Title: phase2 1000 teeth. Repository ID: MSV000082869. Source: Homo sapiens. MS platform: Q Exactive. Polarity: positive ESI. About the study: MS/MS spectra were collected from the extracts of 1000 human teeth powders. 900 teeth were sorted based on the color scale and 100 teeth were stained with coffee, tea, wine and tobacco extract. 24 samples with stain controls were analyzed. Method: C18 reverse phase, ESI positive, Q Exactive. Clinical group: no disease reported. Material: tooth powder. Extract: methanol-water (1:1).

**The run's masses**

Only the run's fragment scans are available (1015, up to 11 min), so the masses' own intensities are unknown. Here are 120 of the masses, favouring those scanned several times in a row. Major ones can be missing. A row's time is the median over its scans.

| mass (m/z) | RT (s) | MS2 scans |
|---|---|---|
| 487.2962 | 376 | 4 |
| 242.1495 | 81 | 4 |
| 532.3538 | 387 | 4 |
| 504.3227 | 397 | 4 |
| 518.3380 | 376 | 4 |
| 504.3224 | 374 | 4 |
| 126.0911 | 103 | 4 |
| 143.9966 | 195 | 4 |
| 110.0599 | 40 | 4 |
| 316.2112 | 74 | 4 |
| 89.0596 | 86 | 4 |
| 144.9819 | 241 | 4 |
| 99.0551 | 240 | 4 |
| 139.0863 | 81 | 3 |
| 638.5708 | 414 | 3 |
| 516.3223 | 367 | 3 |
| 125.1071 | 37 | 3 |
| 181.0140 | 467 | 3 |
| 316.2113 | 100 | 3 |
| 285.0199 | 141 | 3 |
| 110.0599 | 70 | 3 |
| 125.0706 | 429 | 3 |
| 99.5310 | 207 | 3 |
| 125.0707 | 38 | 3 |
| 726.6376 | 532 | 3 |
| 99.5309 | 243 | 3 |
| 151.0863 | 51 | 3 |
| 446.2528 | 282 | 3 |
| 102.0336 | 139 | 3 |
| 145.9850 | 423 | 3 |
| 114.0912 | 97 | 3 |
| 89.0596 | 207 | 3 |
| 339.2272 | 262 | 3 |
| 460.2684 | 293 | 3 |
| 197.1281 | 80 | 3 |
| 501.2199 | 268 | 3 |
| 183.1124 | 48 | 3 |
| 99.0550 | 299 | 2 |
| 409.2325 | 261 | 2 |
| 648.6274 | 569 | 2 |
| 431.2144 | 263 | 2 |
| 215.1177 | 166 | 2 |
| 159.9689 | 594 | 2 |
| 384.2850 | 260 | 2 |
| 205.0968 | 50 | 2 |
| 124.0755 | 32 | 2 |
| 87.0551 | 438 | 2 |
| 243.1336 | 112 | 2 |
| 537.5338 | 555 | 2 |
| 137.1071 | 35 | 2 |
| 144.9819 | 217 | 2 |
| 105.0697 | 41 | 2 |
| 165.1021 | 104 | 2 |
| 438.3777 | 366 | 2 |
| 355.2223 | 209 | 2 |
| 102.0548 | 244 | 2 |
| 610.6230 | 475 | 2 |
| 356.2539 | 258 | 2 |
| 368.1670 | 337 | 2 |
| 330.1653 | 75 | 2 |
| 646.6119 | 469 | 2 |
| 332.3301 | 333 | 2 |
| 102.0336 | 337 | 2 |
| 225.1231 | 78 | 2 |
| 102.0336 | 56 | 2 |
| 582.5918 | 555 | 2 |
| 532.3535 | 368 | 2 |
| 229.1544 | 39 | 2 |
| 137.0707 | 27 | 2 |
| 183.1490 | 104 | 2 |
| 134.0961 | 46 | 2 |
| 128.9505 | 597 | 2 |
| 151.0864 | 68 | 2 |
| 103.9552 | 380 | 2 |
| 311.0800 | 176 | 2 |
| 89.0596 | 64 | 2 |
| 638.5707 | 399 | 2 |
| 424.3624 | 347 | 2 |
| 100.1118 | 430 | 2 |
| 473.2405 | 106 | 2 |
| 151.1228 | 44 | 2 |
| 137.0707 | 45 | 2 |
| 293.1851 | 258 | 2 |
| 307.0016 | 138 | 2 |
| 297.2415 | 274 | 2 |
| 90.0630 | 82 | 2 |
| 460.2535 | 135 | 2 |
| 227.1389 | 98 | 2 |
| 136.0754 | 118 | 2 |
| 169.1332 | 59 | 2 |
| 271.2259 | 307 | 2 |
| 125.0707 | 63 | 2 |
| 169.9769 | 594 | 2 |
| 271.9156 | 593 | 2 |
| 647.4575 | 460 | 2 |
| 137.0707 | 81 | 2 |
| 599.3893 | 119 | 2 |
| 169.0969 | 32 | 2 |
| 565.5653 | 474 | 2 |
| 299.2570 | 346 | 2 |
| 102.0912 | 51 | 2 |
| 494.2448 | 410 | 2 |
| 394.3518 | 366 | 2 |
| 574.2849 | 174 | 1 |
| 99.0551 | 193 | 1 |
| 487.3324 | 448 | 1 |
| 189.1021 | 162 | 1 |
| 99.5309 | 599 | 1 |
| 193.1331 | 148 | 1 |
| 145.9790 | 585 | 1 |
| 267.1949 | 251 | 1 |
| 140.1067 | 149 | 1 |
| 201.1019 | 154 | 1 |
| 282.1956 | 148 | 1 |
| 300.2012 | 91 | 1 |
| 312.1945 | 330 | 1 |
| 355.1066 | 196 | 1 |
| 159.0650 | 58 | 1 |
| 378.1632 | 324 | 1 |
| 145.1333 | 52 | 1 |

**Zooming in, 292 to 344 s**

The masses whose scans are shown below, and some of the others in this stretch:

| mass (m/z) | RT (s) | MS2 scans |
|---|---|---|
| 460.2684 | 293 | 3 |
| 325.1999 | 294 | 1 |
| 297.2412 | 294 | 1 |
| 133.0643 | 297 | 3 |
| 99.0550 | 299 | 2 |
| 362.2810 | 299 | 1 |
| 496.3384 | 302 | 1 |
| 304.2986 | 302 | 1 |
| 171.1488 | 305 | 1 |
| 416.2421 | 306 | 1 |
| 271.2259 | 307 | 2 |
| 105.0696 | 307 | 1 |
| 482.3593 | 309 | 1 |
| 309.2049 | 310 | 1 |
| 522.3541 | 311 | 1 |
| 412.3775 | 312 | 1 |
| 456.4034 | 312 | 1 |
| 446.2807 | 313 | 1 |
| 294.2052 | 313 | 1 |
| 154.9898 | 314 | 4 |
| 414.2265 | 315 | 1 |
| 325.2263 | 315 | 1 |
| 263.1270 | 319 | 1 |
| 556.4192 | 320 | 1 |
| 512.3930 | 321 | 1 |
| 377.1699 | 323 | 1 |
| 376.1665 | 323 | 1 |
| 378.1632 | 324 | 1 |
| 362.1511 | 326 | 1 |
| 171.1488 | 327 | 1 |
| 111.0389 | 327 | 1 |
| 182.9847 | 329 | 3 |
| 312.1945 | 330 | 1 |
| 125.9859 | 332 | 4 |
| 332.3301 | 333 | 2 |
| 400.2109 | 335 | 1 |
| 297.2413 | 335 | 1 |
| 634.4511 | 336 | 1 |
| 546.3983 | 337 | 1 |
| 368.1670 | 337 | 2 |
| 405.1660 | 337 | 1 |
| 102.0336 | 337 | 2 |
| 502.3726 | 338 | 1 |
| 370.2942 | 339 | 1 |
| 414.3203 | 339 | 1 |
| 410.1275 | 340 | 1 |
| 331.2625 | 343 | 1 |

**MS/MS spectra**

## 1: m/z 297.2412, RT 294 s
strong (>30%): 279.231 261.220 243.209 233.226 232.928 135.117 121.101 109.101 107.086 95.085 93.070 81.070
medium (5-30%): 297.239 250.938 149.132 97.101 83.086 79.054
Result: Composition C18H33O3+; not identified further. (p = 1.00).
Peak assignments:
79.054: C6H7+
81.070: C6H9+
83.086: C6H11+
93.070: C7H9+
95.085: C7H11+
97.101: C7H13+
107.086: C8H11+
109.101: C8H13+
121.101: C9H13+
135.117: C10H15+
149.132: C11H17+
233.226: C17H29+ (CH2O2 + H2O lost)
261.220: C18H29O+ (2 H2O lost)
279.231: C18H31O2+ (H2O lost)
297.239: C18H33O3+ precursor

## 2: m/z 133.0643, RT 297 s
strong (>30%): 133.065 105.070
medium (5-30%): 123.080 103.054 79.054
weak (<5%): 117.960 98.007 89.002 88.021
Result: Composition C9H9O+; not identified further. (p = 1.00).
Peak assignments:
79.054: C6H7+ (C3H2O lost)
103.054: C8H7+ (CH2O lost)
105.070: C8H9+ (CO lost)
133.065: C9H9O+ precursor

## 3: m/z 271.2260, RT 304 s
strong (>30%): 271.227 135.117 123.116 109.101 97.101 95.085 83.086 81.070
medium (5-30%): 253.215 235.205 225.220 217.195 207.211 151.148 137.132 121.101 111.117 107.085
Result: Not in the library, but it fragments like 8-hydroxy-8-(3-octyloxiran-2-yl)octanoic acid (CCCCCCCCC1OC1C(O)CCCCCCC(=O)O) offset by -44.0262 = -C2H4O. 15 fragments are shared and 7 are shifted. Likely C16H30O3, observed as [M+H]+. The formula is firmer than the structure.
Peak assignments:
81.070: C6H9+
83.086: C6H11+
95.085: C7H11+
97.101: C7H13+
107.085: C8H11+
109.101: C8H13+
111.117: C8H15+
121.101: C9H13+
123.116: C9H15+
135.117: C10H15+
137.132: C10H17+
207.211: C15H27+ (CH2O2 + H2O lost)
217.195: C16H25+ (3 H2O lost)
235.205: C16H27O+ (2 H2O lost)
271.227: C16H31O3+ precursor

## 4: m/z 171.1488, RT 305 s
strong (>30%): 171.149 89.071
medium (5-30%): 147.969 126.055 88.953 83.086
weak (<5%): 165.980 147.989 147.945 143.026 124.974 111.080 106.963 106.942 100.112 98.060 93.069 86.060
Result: Ion C9H19N2O+, likely [M+H]+ of C9H18N2O; structure open. (p = 0.94).
Peak assignments:
83.086: C6H11+ (C3H8N2O lost)
89.071: C3H9N2O+ (C6H10 lost)
100.112: C6H14N+ (C3H5NO lost)
171.149: C9H19N2O+ precursor
Ranked candidates for C9H18N2O [M+H]+:
2-amino-N-cyclohexylpropanamide, CC(N)C(=O)NC1CCCCC1 14%
1-Cyclohexyl-3-ethylurea, CCNC(=O)NC1CCCCC1 6%
other 80%

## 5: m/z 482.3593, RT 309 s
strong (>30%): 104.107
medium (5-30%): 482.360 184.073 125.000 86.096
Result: Probably LPC O-16:0, C24H52NO6P, as [M+H]+. (p = 0.84).
Peak assignments:
86.096: C5H12N+
104.107: C5H14NO+
125.000: C2H6O4P+
184.073: C5H15NO4P+
482.360: C24H53NO6P+ precursor

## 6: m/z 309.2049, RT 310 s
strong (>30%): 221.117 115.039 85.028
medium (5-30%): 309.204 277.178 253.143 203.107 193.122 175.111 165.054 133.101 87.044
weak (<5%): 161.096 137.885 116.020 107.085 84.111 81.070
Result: Ion C18H29O4+, likely [M+H]+ of C18H28O4; structure open. (p = 0.83).
Peak assignments:
85.028: C4H5O2+
87.044: C4H7O2+
115.039: C5H7O3+
133.101: C10H13+
161.096: C11H13O+
165.054: C9H9O3+
175.111: C12H15O+
193.122: C12H17O2+
221.117: C13H17O3+ (C5H12O lost)
253.143: C14H21O4+ (C4H8 lost)
309.204: C18H29O4+ precursor

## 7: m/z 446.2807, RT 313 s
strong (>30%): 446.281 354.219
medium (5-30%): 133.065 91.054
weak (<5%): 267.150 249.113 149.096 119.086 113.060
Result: Tentatively Strepthonium A, CC(C)(C)CC(C)(C)c1ccc(OCCOCC[N+](C)(C)Cc2ccccc2)c(Cl)c1 (C27H41ClNO2, [M]+). (p = 0.64).
Peak assignments:
91.054: C7H7+
119.086: C9H11+
133.065: C9H9O+
267.150: C16H24ClO+
354.219: C20H33ClNO2+ (C7H8 lost)
446.281: C27H41ClNO2+ precursor
Ranked candidates for C27H41ClNO2 [M]+:
Strepthonium A, CC(C)(C)CC(C)(C)c1ccc(OCCOCC[N+](C)(C)Cc2ccccc2)c(Cl)c1 64%
other 36%

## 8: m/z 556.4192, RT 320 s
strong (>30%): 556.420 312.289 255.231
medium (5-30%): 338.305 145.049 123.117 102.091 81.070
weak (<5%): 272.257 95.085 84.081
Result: Ion C31H58NO7+, likely [M+H]+ of C31H57NO7; structure open. (p = 0.80).
Peak assignments:
81.070: C6H9+
102.091: C5H12NO+
123.117: C9H15+
145.049: C6H9O4+
255.231: C16H31O2+
312.289: C19H38NO2+
338.305: C21H40NO2+
556.420: C31H58NO7+ precursor
Ranked candidates for C31H57NO7 [M+H]+:
CCCCCCCCCCCCCC(=O)OCCN1C(C)(C)CC(OC(=O)CCC(=O)OCCO)CC1(C)C (in silico) 18%
other 82%

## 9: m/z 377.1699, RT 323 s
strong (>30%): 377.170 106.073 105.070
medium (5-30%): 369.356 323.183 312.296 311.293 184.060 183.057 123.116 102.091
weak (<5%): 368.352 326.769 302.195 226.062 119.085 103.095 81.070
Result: By mass alone: 123.116 C9H15+, 105.070 C8H9+, 102.091 C5H12NO+, 81.070 C6H9+.

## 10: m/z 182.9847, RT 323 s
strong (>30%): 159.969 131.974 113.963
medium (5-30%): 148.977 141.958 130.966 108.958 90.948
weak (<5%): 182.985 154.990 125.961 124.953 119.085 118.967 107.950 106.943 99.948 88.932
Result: Likely iron adduct ion: FeC5H7N2O2+. (p = 0.91)

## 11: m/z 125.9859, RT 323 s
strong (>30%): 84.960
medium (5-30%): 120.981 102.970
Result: Likely calcium adduct ion: CaC3H4NO2+. (p = 0.65)

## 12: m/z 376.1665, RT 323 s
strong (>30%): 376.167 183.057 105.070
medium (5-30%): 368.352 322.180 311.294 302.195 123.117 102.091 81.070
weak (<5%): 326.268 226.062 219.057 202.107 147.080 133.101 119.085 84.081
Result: Tentative composition C21H27ClNO3+. (p = 0.51).
Peak assignments:
81.070: C6H9+
84.081: C5H10N+
102.091: C5H12NO+
105.070: C8H9+
123.117: C9H15+
183.057: C10H12ClO+
219.057: C13H12ClO+
226.062: C11H13ClNO2+
322.180: C21H24NO2+
376.167: C21H27ClNO3+ precursor

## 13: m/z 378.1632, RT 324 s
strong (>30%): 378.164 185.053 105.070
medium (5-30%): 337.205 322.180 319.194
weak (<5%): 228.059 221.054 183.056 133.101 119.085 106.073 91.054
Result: Formula candidates: C16H25N3NaO6+, score 0.11. By mass alone: 105.070 C8H9+.

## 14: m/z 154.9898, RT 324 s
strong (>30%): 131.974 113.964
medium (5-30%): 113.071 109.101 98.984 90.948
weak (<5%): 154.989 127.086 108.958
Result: Likely inorganic or metal-containing ion. (p = 0.80)

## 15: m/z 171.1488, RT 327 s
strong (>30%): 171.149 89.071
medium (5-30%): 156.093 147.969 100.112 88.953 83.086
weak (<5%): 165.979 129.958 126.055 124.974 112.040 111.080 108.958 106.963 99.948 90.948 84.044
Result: Ion C9H19N2O+, likely [M+H]+ of C9H18N2O; structure open. (p = 0.95).
Peak assignments:
83.086: C6H11+ (C3H8N2O lost)
89.071: C3H9N2O+ (C6H10 lost)
100.112: C6H14N+ (C3H5NO lost)
171.149: C9H19N2O+ precursor
Ranked candidates for C9H18N2O [M+H]+:
2-amino-N-cyclohexylpropanamide, CC(N)C(=O)NC1CCCCC1 10%
other 90%

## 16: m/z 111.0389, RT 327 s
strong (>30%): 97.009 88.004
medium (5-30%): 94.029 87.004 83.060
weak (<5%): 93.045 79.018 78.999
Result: No annotation.

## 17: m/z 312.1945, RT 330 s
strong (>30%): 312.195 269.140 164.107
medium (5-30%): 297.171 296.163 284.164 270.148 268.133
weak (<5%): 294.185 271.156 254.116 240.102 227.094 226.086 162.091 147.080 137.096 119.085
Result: [M+H]+ of C20H25NO2; a weak lead is CC1=CC(=O)C(C(C)C)=CC1=Nc1cc(C(C)C)c(O)cc1C or something close to it. (p = 0.51).
Peak assignments:
137.096: C9H13O+
162.091: C10H12NO+
164.107: C10H14NO+
240.102: C15H14NO2+ (C5H12 lost)
268.133: C17H18NO2+ (C3H8 lost)
269.140: C17H19NO2+•
270.148: C17H20NO2+ (C3H6 lost)
284.164: C18H22NO2+ (C2H4 lost)
296.163: C19H22NO2+ (CH4 lost)
297.171: C19H23NO2+•
312.195: C20H26NO2+ precursor
Ranked candidates for C20H25NO2 [M+H]+:
CC1=CC(=O)C(C(C)C)=CC1=Nc1cc(C(C)C)c(O)cc1C 41%
other 59%

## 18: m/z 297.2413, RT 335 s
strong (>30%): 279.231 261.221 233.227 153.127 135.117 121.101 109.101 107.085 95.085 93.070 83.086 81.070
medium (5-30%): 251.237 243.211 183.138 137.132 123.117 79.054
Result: Probably FA 18:2;O, C18H32O3, as [M+H]+. (p = 0.86).
Peak assignments:
79.054: C6H7+
81.070: C6H9+
83.086: C6H11+
93.070: C7H9+
95.085: C7H11+
107.085: C8H11+
109.101: C8H13+
121.101: C9H13+
123.117: C9H15+
135.117: C10H15+
137.132: C10H17+
153.127: C10H17O+
183.138: C11H19O2+
233.227: C17H29+ (CH2O2 + H2O lost)
243.211: C18H27+ (3 H2O lost)
251.237: C17H31O+ (CH2O2 lost)
261.221: C18H29O+ (2 H2O lost)
279.231: C18H31O2+ (H2O lost)

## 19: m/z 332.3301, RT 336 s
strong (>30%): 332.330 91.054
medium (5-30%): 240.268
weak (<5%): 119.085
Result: [M]+ of C23H42N: Benzyl-dimethyl-tetradecylammonium, CCCCCCCCCCCCCC[N+](C)(C)Cc1ccccc1, or an isomer much like it. (p = 0.99). Likely class: Benzene and substituted derivatives.
Peak assignments:
91.054: C7H7+
119.085: C9H11+
240.268: C16H34N+ (C7H8 lost)
332.330: C23H42N+ precursor

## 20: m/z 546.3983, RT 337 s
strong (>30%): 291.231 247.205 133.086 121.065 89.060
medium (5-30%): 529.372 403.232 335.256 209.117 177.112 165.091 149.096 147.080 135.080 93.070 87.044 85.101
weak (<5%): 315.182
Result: [M+NH4]+ of C29H52O8; a weak lead is CCCCCCCCCc1ccc(OCCOCCOCCOCCOCCOCCOCCO)cc1 or something close to it. (p = 0.52).
Peak assignments:
85.101: C6H13+
87.044: C4H7O2+
93.070: C7H9+
121.065: C8H9O+
135.080: C9H11O+
147.080: C10H11O+
149.096: C10H13O+
165.091: C10H13O2+
209.117: C12H17O3+
247.205: C17H27O+
291.231: C19H31O2+
403.232: C20H35O8+
529.372: C29H53O8+ (NH3 lost)
Ranked candidates for C29H52O8 [M+NH4]+:
CCCCCCCCCc1ccc(OCCOCCOCCOCCOCCOCCOCCO)cc1 22%
CCCCCCC(C)(C)c1ccc(OCCOCCOCCOCCOCCOCCOCCO)cc1 18%
other 60%

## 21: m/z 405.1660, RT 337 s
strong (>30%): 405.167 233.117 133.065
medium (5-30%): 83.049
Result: Tentative composition C23H26NaO5+. A better scan would help confirm this. (p = 0.69).
Peak assignments:
83.049: C5H7O+
133.065: C9H9O+
233.117: C14H17O3+
405.167: C23H26NaO5+ precursor
Ranked candidates for C23H26O5 [M+Na]+:
COc1ccc(C2CC(=O)c3c(OC)cc(OC)c(CC=C(C)C)c3O2)cc1 13%
other 87%

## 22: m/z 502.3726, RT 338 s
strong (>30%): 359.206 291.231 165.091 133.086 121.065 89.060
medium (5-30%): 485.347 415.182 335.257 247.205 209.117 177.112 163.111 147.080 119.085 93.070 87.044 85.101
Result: Ion C27H52NO7+, likely [M+NH4]+ of C27H48O7; structure open. (p = 1.00).
Peak assignments:
85.101: C6H13+
87.044: C4H7O2+
93.070: C7H9+
119.085: C9H11+
121.065: C8H9O+
147.080: C10H11O+
163.111: C11H15O+
165.091: C10H13O2+
209.117: C12H17O3+
247.205: C17H27O+
359.206: C18H31O7+
485.347: C27H49O7+ (NH3 lost)
Ranked candidates for C27H48O7 [M+NH4]+:
CCCCCCC(C)(C)c1ccc(OCCOCCOCCOCCOCCOCCO)cc1 21%
CCCCCCCCCc1ccc(OCCOCCOCCOCCOCCOCCO)cc1 14%
other 65%

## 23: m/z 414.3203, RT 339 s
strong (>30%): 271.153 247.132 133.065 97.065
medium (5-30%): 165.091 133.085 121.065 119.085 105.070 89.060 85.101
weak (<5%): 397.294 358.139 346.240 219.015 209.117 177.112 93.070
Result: Ion C23H44NO5+, likely [M+NH4]+ of C23H40O5; structure open. (p = 0.99).
Peak assignments:
85.101: C6H13+
97.065: C6H9O+
105.070: C8H9+
119.085: C9H11+
121.065: C8H9O+
133.065: C9H9O+
165.091: C10H13O2+
209.117: C12H17O3+
271.153: C14H23O5+
Ranked candidates for C23H40O5 [M+NH4]+:
nonoxynol 4, CCCCCCCCCc1ccc(OCCOCCOCCOCCO)cc1 28%
CCCCCCC(C)(C)c1ccc(OCCOCCOCCOCCO)cc1 24%
other 48%

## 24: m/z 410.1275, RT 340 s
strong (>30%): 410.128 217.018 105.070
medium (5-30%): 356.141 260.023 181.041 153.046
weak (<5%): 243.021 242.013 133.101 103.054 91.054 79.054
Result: Ion C21H26Cl2NO3+, likely [M+H]+ of C21H25Cl2NO3; structure open. (p = 0.87).
Peak assignments:
105.070: C8H9+
153.046: C9H10Cl+
181.041: C10H10ClO+
217.018: C10H11Cl2O+
260.023: C11H12Cl2NO2+
356.141: C21H23ClNO2+
410.128: C21H26Cl2NO3+ precursor

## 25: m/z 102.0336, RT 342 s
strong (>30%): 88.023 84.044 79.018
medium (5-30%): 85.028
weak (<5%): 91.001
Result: Unknown.

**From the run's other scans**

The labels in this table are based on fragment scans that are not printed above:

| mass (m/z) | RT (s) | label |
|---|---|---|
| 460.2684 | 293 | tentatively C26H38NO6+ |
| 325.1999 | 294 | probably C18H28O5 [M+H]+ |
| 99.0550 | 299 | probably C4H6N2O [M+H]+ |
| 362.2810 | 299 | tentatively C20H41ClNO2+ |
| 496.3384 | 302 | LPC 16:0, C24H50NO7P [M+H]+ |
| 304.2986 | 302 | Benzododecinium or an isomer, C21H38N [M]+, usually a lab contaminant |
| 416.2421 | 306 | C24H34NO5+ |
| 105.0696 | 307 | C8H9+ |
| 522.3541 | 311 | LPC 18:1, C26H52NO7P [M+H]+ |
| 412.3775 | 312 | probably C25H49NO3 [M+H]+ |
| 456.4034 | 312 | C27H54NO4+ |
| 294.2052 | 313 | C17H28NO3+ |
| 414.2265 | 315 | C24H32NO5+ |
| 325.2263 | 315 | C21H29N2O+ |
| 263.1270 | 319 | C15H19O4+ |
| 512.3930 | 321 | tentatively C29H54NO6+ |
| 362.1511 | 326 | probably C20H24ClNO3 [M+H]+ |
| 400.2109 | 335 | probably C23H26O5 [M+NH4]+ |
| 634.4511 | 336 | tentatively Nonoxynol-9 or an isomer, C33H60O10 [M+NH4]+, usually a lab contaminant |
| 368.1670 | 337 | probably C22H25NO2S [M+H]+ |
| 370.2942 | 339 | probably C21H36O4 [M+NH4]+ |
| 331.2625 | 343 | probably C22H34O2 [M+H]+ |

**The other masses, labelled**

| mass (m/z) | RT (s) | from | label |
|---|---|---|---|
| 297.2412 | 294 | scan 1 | C18H33O3+ |
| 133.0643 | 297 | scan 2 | C9H9O+ |
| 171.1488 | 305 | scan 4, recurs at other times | probably C9H18N2O [M+H]+ (perhaps background, or a peak's tail) |
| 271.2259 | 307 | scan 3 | probably C16H30O3 [M+H]+ |
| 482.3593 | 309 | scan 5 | likely LPC O-16:0, C24H52NO6P [M+H]+ |
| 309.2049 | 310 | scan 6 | probably C18H28O4 [M+H]+ |
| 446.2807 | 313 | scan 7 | tentatively Strepthonium A, C27H41ClNO2 [M]+ |
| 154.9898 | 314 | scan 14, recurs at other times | probably an inorganic or metal-containing ion (perhaps background, or a peak's tail) |
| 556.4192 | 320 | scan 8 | probably C31H57NO7 [M+H]+ |
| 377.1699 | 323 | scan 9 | no label |
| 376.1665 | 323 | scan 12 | tentatively C21H27ClNO3+ |
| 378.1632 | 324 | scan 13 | no label |
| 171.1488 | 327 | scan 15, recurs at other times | probably C9H18N2O [M+H]+ (perhaps background, or a peak's tail) |
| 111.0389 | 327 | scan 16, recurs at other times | no label (perhaps background, or a peak's tail) |
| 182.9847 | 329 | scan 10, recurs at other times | probably an iron adduct ion (perhaps background, or a peak's tail) |
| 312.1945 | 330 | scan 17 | tentatively CC1=CC(=O)C(C(C)C)=CC1=Nc1cc(C(C)C)c(O)cc1C or an isomer, C20H25NO2 [M+H]+ |
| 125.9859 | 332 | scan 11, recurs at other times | probably a calcium adduct ion (perhaps background, or a peak's tail) |
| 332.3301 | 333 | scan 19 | Benzyl-dimethyl-tetradecylammonium or an isomer, C23H42N [M]+, usually a lab contaminant |
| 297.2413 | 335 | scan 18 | likely FA 18:2;O, C18H32O3 [M+H]+ |
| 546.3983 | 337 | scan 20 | tentatively CCCCCCCCCc1ccc(OCCOCCOCCOCCOCCOCCOCCO)cc1 or an isomer, C29H52O8 [M+NH4]+, usually a lab contaminant |
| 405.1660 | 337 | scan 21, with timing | probably [M+Na]+ of the molecule that gives 400.2109 (C23H26O5) |
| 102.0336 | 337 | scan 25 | no label |
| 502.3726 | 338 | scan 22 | probably C27H48O7 [M+NH4]+ |
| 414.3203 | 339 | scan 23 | probably C23H40O5 [M+NH4]+ |
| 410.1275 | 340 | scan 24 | probably C21H25Cl2NO3 [M+H]+ |

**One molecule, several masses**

- At 335 s, 2 masses probably come from one molecule, C23H26O5: 400.2109 [M+NH4]+ and 405.1660 [M+Na]+.